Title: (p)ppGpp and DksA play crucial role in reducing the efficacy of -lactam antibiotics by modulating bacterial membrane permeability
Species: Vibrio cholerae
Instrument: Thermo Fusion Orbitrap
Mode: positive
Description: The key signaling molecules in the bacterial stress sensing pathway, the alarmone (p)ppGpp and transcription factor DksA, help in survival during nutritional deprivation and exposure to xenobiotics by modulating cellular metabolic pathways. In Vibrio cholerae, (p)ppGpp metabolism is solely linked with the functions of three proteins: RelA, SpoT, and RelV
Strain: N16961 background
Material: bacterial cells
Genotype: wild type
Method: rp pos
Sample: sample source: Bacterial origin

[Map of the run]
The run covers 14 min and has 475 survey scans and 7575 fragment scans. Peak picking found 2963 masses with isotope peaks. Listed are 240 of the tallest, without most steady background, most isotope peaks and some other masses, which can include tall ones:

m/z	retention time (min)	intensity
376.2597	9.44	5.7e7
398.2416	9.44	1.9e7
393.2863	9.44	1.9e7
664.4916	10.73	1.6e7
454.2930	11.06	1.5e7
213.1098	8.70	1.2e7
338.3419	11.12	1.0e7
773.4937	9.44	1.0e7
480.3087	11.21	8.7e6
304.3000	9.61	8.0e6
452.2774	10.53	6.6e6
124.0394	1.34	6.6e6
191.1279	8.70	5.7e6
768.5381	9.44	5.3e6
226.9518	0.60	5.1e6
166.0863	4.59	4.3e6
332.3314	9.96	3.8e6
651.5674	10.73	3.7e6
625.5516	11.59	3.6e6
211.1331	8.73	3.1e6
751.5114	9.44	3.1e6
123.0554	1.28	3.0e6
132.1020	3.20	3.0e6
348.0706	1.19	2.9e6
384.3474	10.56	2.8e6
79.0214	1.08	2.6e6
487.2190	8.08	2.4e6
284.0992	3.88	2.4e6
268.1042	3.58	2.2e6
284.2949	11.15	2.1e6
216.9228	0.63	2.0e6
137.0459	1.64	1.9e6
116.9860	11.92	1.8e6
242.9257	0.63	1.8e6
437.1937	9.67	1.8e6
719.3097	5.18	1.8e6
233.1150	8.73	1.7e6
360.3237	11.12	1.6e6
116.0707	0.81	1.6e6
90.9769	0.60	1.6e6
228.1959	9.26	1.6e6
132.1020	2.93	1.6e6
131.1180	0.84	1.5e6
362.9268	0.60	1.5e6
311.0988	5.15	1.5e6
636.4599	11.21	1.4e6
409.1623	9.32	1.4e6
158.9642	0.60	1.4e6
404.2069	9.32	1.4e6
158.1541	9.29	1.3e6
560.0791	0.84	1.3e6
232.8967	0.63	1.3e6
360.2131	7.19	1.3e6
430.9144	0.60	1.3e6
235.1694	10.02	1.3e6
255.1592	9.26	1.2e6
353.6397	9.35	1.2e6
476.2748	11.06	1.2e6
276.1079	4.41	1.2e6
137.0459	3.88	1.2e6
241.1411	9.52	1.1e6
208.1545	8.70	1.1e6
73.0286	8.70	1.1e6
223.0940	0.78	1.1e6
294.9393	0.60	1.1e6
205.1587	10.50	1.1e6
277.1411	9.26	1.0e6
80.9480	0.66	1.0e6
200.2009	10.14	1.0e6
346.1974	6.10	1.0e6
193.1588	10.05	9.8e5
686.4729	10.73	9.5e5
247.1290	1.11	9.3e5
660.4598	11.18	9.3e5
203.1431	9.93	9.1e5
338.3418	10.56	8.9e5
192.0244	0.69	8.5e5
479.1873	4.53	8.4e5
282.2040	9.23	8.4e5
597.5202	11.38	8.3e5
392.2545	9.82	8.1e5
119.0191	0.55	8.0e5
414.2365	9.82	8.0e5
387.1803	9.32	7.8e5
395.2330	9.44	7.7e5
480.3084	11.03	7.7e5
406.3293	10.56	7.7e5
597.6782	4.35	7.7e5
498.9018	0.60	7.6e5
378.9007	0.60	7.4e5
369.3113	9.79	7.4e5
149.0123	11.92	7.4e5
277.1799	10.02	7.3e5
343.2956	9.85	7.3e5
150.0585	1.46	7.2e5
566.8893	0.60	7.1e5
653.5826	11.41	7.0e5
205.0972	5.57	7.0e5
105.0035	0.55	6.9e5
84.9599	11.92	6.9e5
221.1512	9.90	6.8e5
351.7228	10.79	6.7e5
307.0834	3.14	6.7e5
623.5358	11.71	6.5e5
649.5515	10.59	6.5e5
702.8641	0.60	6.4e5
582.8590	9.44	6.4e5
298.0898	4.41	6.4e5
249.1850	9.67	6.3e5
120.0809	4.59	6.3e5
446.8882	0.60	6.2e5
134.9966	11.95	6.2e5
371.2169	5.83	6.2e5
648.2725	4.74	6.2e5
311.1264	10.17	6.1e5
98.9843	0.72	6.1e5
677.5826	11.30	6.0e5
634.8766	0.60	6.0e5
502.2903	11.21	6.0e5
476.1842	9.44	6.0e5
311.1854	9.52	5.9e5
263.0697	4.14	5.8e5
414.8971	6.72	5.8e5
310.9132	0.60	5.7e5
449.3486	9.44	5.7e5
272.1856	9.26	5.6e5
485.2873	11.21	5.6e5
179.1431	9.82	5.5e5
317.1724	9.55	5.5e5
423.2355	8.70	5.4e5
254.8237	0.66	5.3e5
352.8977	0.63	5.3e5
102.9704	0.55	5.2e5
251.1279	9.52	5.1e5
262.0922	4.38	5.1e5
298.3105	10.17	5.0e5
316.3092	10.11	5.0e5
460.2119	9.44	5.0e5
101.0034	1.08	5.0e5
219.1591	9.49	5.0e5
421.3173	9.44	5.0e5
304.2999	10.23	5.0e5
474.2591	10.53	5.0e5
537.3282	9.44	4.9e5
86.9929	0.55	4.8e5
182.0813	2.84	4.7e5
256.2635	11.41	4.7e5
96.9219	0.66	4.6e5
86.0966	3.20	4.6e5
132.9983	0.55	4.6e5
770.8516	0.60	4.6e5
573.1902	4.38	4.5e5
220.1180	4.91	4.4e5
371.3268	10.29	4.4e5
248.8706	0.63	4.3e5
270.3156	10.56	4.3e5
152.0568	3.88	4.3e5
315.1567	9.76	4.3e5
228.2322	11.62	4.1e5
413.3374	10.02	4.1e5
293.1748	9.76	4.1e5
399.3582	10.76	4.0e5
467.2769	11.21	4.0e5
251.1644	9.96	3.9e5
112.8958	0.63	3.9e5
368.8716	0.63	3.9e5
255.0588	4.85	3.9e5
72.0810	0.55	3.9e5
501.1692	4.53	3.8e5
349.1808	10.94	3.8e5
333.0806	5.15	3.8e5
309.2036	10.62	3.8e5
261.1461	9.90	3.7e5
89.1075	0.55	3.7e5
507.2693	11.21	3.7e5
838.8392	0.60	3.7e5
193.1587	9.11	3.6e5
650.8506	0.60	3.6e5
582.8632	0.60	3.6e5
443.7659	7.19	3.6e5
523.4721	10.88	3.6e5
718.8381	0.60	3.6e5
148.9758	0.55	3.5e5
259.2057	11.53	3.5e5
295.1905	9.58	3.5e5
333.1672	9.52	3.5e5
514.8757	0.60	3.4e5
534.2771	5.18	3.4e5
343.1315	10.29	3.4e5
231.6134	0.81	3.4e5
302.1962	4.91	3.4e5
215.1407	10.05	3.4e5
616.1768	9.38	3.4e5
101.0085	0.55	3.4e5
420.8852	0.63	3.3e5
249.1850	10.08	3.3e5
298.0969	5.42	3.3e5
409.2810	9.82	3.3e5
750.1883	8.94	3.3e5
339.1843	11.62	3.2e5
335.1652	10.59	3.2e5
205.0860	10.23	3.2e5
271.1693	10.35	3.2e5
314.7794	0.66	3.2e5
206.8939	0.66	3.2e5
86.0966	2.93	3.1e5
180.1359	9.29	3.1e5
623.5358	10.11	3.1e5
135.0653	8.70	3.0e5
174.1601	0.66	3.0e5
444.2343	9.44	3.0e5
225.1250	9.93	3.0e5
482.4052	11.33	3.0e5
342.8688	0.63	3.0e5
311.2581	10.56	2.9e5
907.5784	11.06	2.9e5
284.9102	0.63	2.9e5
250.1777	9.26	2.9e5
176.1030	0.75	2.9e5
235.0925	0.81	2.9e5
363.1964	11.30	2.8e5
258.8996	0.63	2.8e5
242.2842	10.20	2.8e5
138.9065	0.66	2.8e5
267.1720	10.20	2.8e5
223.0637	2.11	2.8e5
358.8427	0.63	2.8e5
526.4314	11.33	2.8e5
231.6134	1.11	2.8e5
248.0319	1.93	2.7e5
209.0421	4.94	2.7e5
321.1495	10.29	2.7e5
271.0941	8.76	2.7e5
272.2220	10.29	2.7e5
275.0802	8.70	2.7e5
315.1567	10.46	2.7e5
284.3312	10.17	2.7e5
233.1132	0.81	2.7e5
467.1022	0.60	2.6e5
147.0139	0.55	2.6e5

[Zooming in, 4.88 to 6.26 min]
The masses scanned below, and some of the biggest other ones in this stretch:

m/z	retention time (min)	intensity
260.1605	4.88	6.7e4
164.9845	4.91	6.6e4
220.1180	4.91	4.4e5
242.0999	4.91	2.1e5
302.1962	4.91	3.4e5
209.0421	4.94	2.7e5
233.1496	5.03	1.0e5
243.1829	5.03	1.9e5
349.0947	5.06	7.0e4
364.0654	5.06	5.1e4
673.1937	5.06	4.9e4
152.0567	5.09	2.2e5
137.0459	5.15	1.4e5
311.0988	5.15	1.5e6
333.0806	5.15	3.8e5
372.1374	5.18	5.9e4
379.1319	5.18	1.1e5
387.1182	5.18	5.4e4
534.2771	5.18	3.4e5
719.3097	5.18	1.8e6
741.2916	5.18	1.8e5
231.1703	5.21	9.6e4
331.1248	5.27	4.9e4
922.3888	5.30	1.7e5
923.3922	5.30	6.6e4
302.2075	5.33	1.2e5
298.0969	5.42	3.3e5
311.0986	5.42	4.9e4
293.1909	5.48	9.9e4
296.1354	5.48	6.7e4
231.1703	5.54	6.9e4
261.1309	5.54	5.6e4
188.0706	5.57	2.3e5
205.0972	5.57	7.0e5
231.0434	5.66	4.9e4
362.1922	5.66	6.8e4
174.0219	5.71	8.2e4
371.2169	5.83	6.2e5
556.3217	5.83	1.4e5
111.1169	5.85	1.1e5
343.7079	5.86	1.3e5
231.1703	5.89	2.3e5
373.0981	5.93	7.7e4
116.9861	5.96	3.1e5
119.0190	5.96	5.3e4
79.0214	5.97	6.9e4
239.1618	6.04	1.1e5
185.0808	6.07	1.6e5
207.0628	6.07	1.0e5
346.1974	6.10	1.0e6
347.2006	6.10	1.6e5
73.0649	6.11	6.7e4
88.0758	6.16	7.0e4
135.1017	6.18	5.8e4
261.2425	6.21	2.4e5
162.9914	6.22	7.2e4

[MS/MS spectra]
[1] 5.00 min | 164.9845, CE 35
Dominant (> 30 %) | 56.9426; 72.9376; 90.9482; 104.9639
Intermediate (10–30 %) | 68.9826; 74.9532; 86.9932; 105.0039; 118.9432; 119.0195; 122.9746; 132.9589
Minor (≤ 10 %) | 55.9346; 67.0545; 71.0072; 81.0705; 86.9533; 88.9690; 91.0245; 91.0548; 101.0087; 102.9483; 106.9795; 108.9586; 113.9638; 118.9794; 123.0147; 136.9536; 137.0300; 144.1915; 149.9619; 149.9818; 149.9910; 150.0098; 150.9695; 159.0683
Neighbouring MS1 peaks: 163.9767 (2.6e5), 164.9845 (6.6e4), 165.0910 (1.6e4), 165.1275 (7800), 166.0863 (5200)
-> Reads as inorganic or metal-containing ion. (p = 0.80)

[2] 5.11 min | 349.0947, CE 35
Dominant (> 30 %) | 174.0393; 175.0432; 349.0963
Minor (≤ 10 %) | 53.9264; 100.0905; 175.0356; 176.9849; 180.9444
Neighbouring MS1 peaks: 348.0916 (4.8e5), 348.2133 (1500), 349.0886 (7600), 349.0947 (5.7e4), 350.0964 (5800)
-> Tentative formulas, best first: C13H18N4NaO4S+ 0.11.

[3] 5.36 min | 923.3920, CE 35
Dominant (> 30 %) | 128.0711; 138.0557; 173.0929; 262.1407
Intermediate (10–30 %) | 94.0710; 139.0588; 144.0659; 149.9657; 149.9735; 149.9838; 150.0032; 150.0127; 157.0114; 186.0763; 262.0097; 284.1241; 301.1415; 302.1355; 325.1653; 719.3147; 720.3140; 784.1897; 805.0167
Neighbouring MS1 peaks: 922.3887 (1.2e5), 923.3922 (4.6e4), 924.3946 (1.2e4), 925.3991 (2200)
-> Tentatively (NAG)(anNAM)-AemA, CC(=O)NC1C(OC2C3COC(O3)C(NC(C)=O)C2OC(C)C(=O)NC(C)C(=O)NC(CCC(=O)NC(CCCC(N)C(=O)O)C(=O)NC(C)C(=O)O)C(=O)O)OC(CO)C(O)C1O or a related isomer (C37H59N7O20, [M+H]+). (p = 0.69) Likely class: Carboxylic acids and derivatives. What was isolated is the M+1 isotope of that ion.

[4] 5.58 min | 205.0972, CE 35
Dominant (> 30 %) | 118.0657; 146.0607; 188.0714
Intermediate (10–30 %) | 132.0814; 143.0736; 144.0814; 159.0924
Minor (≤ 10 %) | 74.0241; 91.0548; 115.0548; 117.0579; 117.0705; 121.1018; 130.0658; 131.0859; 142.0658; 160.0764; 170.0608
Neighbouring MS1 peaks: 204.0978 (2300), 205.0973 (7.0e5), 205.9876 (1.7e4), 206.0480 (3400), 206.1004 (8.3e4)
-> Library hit: Tryptophan; C11H12N2O2; [M+H]+; c1cccc2[nH]cc(CC(N)C(=O)O)c12. A positional isomer or stereoisomer could give the same spectrum. Belongs to Indoles and derivatives.
Assigned peaks:
  188.0714 C11H10NO2+ loss of NH3
  170.0608 C11H8NO+ loss of H2O + NH3
  160.0764 C10H10NO+ loss of CH3NO
  159.0924 C10H11N2+ tryptophan immonium
  146.0607 C9H8NO+ loss of C2H5NO
  144.0814 C10H10N+ loss of CH3NO2
  143.0736 C10H9N+•
  142.0658 C10H8N+ loss of CH5NO2
  132.0814 C9H10N+ (*Cc1c[nH]c2ccccc12)
  130.0658 C9H8N+ indolylmethyl (quinolinium)
  118.0657 C8H8N+ (*c1c[nH]c2ccccc12)
  117.0705 C9H9+ loss of C2H4N2O2
  115.0548 C9H7+ loss of C2H6N2O2
  91.0548 C7H7+ loss of C4H6N2O2
  74.0241 C2H4NO2+ loss of C9H9N

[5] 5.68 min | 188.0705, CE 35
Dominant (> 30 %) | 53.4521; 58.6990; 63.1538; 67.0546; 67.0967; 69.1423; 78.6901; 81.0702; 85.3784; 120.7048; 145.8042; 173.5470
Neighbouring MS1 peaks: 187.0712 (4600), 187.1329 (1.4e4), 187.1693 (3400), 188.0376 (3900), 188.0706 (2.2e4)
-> Elutes with scan 4, and the two masses fit one molecule, C11H12N2O2, as [M+H]+ there and [M+H-NH3]+ here. That would make the ion C11H10NO2+.

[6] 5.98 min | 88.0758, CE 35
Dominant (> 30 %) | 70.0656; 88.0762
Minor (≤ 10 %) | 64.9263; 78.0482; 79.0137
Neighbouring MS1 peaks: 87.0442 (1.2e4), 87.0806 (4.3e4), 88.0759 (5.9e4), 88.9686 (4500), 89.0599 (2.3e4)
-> C4H10NO+; most likely C4H9NO as [M+H]+. No structure assigned. (p = 0.77).
Assigned peaks:
  88.0762 C4H10NO+ precursor
  70.0656 C4H8N+ loss of H2O
Chance of each structure for C4H9NO [M+H]+:
  2-(1-Aziridinyl)ethanol, OCCN1CC1 (0.14)
  2-aminobut-3-en-2-ol, C=CC(C)(N)O (0.05)
  (1-methylaziridin-2-yl)methanol, CN1CC1CO (0.05)
  not listed (0.76)

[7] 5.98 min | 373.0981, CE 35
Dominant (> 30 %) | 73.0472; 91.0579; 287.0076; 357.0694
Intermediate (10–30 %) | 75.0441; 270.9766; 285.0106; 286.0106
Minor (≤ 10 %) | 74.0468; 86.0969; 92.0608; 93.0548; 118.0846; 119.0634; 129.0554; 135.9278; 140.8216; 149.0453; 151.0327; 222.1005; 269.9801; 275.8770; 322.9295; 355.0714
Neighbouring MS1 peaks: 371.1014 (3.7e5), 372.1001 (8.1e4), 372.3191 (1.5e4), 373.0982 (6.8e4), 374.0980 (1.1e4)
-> Reads as siloxane background ion. (p = 0.95)

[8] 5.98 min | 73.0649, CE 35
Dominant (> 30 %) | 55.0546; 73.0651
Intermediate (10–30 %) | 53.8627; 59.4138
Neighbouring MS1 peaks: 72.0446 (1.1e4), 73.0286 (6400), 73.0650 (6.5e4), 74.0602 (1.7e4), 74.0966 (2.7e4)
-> The ion is C4H9O+. A better scan would help confirm this. (p = 0.97).
Assigned peaks:
  73.0651 C4H9O+ precursor
  55.0546 C4H7+ loss of H2O
Chance of each structure for C4H8O [M+H]+:
  2-methylpropanal, CC(C)C=O (0.13)
  Butanone, CCC(C)=O (0.07)
  Butanal, CCCC=O (0.03)
  not listed (0.77)

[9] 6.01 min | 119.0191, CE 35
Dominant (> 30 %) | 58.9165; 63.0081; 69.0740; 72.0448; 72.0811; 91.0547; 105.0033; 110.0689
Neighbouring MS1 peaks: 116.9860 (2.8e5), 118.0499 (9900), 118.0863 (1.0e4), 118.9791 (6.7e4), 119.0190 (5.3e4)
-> Reads as magnesium adduct ion (MgC2H7O4+). A better scan would help confirm this. (p = 0.73) The spectrum may be mixed.

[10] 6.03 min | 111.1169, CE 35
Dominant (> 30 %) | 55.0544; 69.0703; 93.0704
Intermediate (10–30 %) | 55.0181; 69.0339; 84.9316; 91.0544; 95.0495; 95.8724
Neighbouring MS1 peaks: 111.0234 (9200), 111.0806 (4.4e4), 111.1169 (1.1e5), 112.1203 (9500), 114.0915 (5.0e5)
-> The ion is C8H15+.

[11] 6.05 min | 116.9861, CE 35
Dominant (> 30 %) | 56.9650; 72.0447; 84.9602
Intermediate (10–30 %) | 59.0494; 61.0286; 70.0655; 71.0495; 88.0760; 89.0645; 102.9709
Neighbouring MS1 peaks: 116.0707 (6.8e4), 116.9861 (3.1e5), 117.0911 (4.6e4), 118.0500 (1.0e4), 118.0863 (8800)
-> Reads as inorganic or metal-containing ion. A better scan would help confirm this. (p = 0.78)

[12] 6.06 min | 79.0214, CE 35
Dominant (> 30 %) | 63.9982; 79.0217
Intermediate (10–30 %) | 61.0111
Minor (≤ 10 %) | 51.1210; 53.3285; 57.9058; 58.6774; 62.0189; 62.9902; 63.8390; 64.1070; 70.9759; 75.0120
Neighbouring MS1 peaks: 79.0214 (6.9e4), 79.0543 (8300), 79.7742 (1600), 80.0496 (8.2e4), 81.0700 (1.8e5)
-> Likely Dimethyl sulfoxide, C[S+](C)[O-] (C2H6OS, [M+H]+). A better scan would help confirm this. (p = 0.84).
Assigned peaks:
  79.0217 C2H7OS+ precursor
  62.9902 CH3OS+ loss of CH4
  61.0111 C2H5S+ loss of H2O
Chance of each structure for C2H6OS [M+H]+:
  Dimethyl sulfoxide, C[S+](C)[O-] (0.84)
  not listed (0.16)

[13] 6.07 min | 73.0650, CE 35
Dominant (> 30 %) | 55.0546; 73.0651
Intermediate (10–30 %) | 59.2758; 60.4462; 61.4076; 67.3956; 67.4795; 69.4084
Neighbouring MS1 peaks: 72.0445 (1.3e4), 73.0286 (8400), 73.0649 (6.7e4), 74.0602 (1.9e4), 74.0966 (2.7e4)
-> The ion is C4H9O+. A better scan would help confirm this.

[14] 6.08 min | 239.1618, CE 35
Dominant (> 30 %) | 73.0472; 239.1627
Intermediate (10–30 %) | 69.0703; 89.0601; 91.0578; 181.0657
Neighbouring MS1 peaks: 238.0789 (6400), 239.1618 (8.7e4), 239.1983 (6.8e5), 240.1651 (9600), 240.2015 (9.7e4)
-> Reads as siloxane background ion. A better scan would help confirm this. (p = 0.93) The spectrum may be mixed.

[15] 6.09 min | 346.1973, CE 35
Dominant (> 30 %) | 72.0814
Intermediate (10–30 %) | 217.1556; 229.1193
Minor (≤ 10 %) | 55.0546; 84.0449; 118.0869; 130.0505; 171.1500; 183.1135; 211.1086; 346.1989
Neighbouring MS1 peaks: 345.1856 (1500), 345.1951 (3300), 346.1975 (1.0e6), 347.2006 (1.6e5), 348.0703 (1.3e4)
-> Tentatively Val-Glu-Val, CC(C)C(N)C(=O)NC(CCC(=O)O)C(=O)NC(C(=O)O)C(C)C or a related isomer (C15H27N3O6, [M+H]+). (p = 0.51). Likely class: Carboxylic acids and derivatives.
Assigned peaks:
  346.1989 C15H28N3O6+ precursor
  229.1193 C10H17N2O4+ loss of C5H11NO2
  217.1556 C10H21N2O3+ loss of C5H7NO3
  84.0449 C4H6NO+
  72.0814 C4H10N+

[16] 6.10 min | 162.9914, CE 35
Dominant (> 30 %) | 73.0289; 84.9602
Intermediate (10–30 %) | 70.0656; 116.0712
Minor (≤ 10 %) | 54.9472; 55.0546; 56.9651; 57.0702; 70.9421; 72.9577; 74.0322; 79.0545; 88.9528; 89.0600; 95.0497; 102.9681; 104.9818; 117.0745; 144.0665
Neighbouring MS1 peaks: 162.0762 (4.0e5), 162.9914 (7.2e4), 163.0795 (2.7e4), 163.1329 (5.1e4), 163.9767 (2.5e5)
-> No confident match or formula. The spectrum may be mixed.

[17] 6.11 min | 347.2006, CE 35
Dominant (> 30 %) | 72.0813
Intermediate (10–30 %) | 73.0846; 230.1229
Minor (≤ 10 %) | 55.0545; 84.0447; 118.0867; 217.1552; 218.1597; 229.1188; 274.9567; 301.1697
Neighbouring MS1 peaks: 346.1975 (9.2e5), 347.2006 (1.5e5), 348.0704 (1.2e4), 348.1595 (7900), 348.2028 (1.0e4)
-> C15H28N3O6+; most likely C15H27N3O6 as [M+H]+. No structure assigned. What was isolated is the M+1 isotope of that ion. (p = 0.92)

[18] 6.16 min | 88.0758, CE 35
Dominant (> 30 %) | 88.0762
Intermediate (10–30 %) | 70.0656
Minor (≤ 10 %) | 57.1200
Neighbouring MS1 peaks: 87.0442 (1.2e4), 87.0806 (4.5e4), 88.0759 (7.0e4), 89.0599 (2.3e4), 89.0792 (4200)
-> C4H10NO+; most likely C4H9NO as [M+H]+. No structure assigned. A better scan would help confirm this. (p = 0.78).
Assigned peaks:
  88.0762 C4H10NO+ precursor
  70.0656 C4H8N+ loss of H2O
Chance of each structure for C4H9NO [M+H]+:
  2-(1-Aziridinyl)ethanol, OCCN1CC1 (0.29)
  3-aminobut-3-en-2-ol, C=C(N)C(C)O (0.06)
  (1-methylaziridin-2-yl)methanol, CN1CC1CO (0.06)
  not listed (0.59)

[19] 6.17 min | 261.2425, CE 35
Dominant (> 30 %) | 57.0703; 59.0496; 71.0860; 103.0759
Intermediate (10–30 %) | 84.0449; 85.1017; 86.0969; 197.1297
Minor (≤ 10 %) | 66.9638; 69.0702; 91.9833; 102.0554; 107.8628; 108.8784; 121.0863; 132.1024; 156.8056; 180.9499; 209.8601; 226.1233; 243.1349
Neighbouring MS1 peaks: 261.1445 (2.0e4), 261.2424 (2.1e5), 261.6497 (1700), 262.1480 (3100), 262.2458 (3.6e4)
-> Fragments with one fitting formula: 103.0759 C5H11O2+, 85.1017 C6H13+, 71.0860 C5H11+, 59.0496 C3H7O+, 57.0703 C4H9+.

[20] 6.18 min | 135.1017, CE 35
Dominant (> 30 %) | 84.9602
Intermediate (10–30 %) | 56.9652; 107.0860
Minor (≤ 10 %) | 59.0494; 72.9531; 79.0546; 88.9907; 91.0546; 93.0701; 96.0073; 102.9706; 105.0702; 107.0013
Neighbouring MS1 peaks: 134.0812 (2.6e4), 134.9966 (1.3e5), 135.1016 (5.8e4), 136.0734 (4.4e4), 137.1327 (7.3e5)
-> Tentative composition C6H15O3+. Some main peaks are unassigned, so the spectrum may be mixed. The spectrum may be mixed.

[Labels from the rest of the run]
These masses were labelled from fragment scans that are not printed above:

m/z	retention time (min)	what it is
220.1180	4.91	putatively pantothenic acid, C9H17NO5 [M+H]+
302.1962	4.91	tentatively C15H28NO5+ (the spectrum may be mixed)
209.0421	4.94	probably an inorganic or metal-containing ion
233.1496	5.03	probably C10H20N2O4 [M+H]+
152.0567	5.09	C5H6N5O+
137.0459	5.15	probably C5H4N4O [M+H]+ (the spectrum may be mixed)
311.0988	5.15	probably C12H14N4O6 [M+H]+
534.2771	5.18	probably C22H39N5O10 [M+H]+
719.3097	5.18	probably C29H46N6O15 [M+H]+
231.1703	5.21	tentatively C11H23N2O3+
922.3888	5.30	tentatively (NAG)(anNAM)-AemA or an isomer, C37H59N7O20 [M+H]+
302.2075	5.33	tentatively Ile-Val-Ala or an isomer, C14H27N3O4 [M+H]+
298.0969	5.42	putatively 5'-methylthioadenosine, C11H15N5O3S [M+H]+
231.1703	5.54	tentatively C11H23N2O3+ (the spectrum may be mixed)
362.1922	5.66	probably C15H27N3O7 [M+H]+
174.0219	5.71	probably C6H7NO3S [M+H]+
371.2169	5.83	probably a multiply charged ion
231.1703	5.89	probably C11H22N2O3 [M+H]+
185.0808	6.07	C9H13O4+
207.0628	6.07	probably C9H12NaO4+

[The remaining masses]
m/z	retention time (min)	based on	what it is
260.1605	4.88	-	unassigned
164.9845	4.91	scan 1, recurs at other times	probably an inorganic or metal-containing ion (perhaps background, or a peak's tail)
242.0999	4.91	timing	probably [M+Na]+ of the molecule that gives 220.1180 (putatively pantothenic acid)
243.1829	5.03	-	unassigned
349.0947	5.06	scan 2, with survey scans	probably an isotope peak of 348.0915
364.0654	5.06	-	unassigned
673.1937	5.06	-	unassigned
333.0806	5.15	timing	probably [M+Na]+ of the molecule that gives 311.0988 (C12H14N4O6)
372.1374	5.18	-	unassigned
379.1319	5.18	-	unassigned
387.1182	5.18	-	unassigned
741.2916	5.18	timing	probably [M+Na]+ of the molecule that gives 719.3097 (C29H46N6O15)
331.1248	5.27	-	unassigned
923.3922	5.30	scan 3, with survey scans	probably an isotope peak of 922.3888
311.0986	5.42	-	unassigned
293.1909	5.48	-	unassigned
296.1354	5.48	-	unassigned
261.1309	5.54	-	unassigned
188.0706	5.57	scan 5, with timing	probably [M+H-NH3]+ of the molecule that gives 205.0972 (putatively Tryptophan)
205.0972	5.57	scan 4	putatively Tryptophan, C11H12N2O2 [M+H]+
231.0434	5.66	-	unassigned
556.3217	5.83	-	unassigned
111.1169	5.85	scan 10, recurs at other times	probably C8H15+ (perhaps background, or a peak's tail)
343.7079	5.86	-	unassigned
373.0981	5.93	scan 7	probably a siloxane background ion
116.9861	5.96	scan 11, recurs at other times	probably an inorganic or metal-containing ion (perhaps background, or a peak's tail)
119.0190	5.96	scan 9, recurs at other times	probably a magnesium adduct ion (perhaps background, or a peak's tail)
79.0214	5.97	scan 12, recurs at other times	likely Dimethyl sulfoxide, C2H6OS [M+H]+, usually a lab contaminant (perhaps background, or a peak's tail)
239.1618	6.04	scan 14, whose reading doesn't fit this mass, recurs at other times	unassigned (perhaps background, or a peak's tail)
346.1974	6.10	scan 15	tentatively Val-Glu-Val or an isomer, C15H27N3O6 [M+H]+
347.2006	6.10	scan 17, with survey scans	probably an isotope peak of 346.1974
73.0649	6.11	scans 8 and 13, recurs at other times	probably C4H9O+ (perhaps background, or a peak's tail)
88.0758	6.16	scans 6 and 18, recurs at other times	probably C4H9NO [M+H]+ (perhaps background, or a peak's tail)
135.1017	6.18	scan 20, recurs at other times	tentatively C6H15O3+ (the spectrum may be mixed) (perhaps background, or a peak's tail)
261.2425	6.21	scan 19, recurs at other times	unassigned (perhaps background, or a peak's tail)
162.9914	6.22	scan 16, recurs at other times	unassigned (perhaps background, or a peak's tail)

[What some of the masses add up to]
- At 4.91 min, 2 masses probably come from one molecule, putatively pantothenic acid (C9H17NO5): 220.1180 [M+H]+ and 242.0999 [M+Na]+.
- At 5.15 min, 2 masses probably come from one molecule, C12H14N4O6: 311.0988 [M+H]+ and 333.0806 [M+Na]+.
- At 5.18 min, 2 masses probably come from one molecule, C29H46N6O15: 719.3097 [M+H]+ and 741.2916 [M+Na]+.
- At 5.57 min, 2 masses probably come from one molecule, putatively Tryptophan (C11H12N2O2): 205.0972 [M+H]+ and 188.0706 [M+H-NH3]+.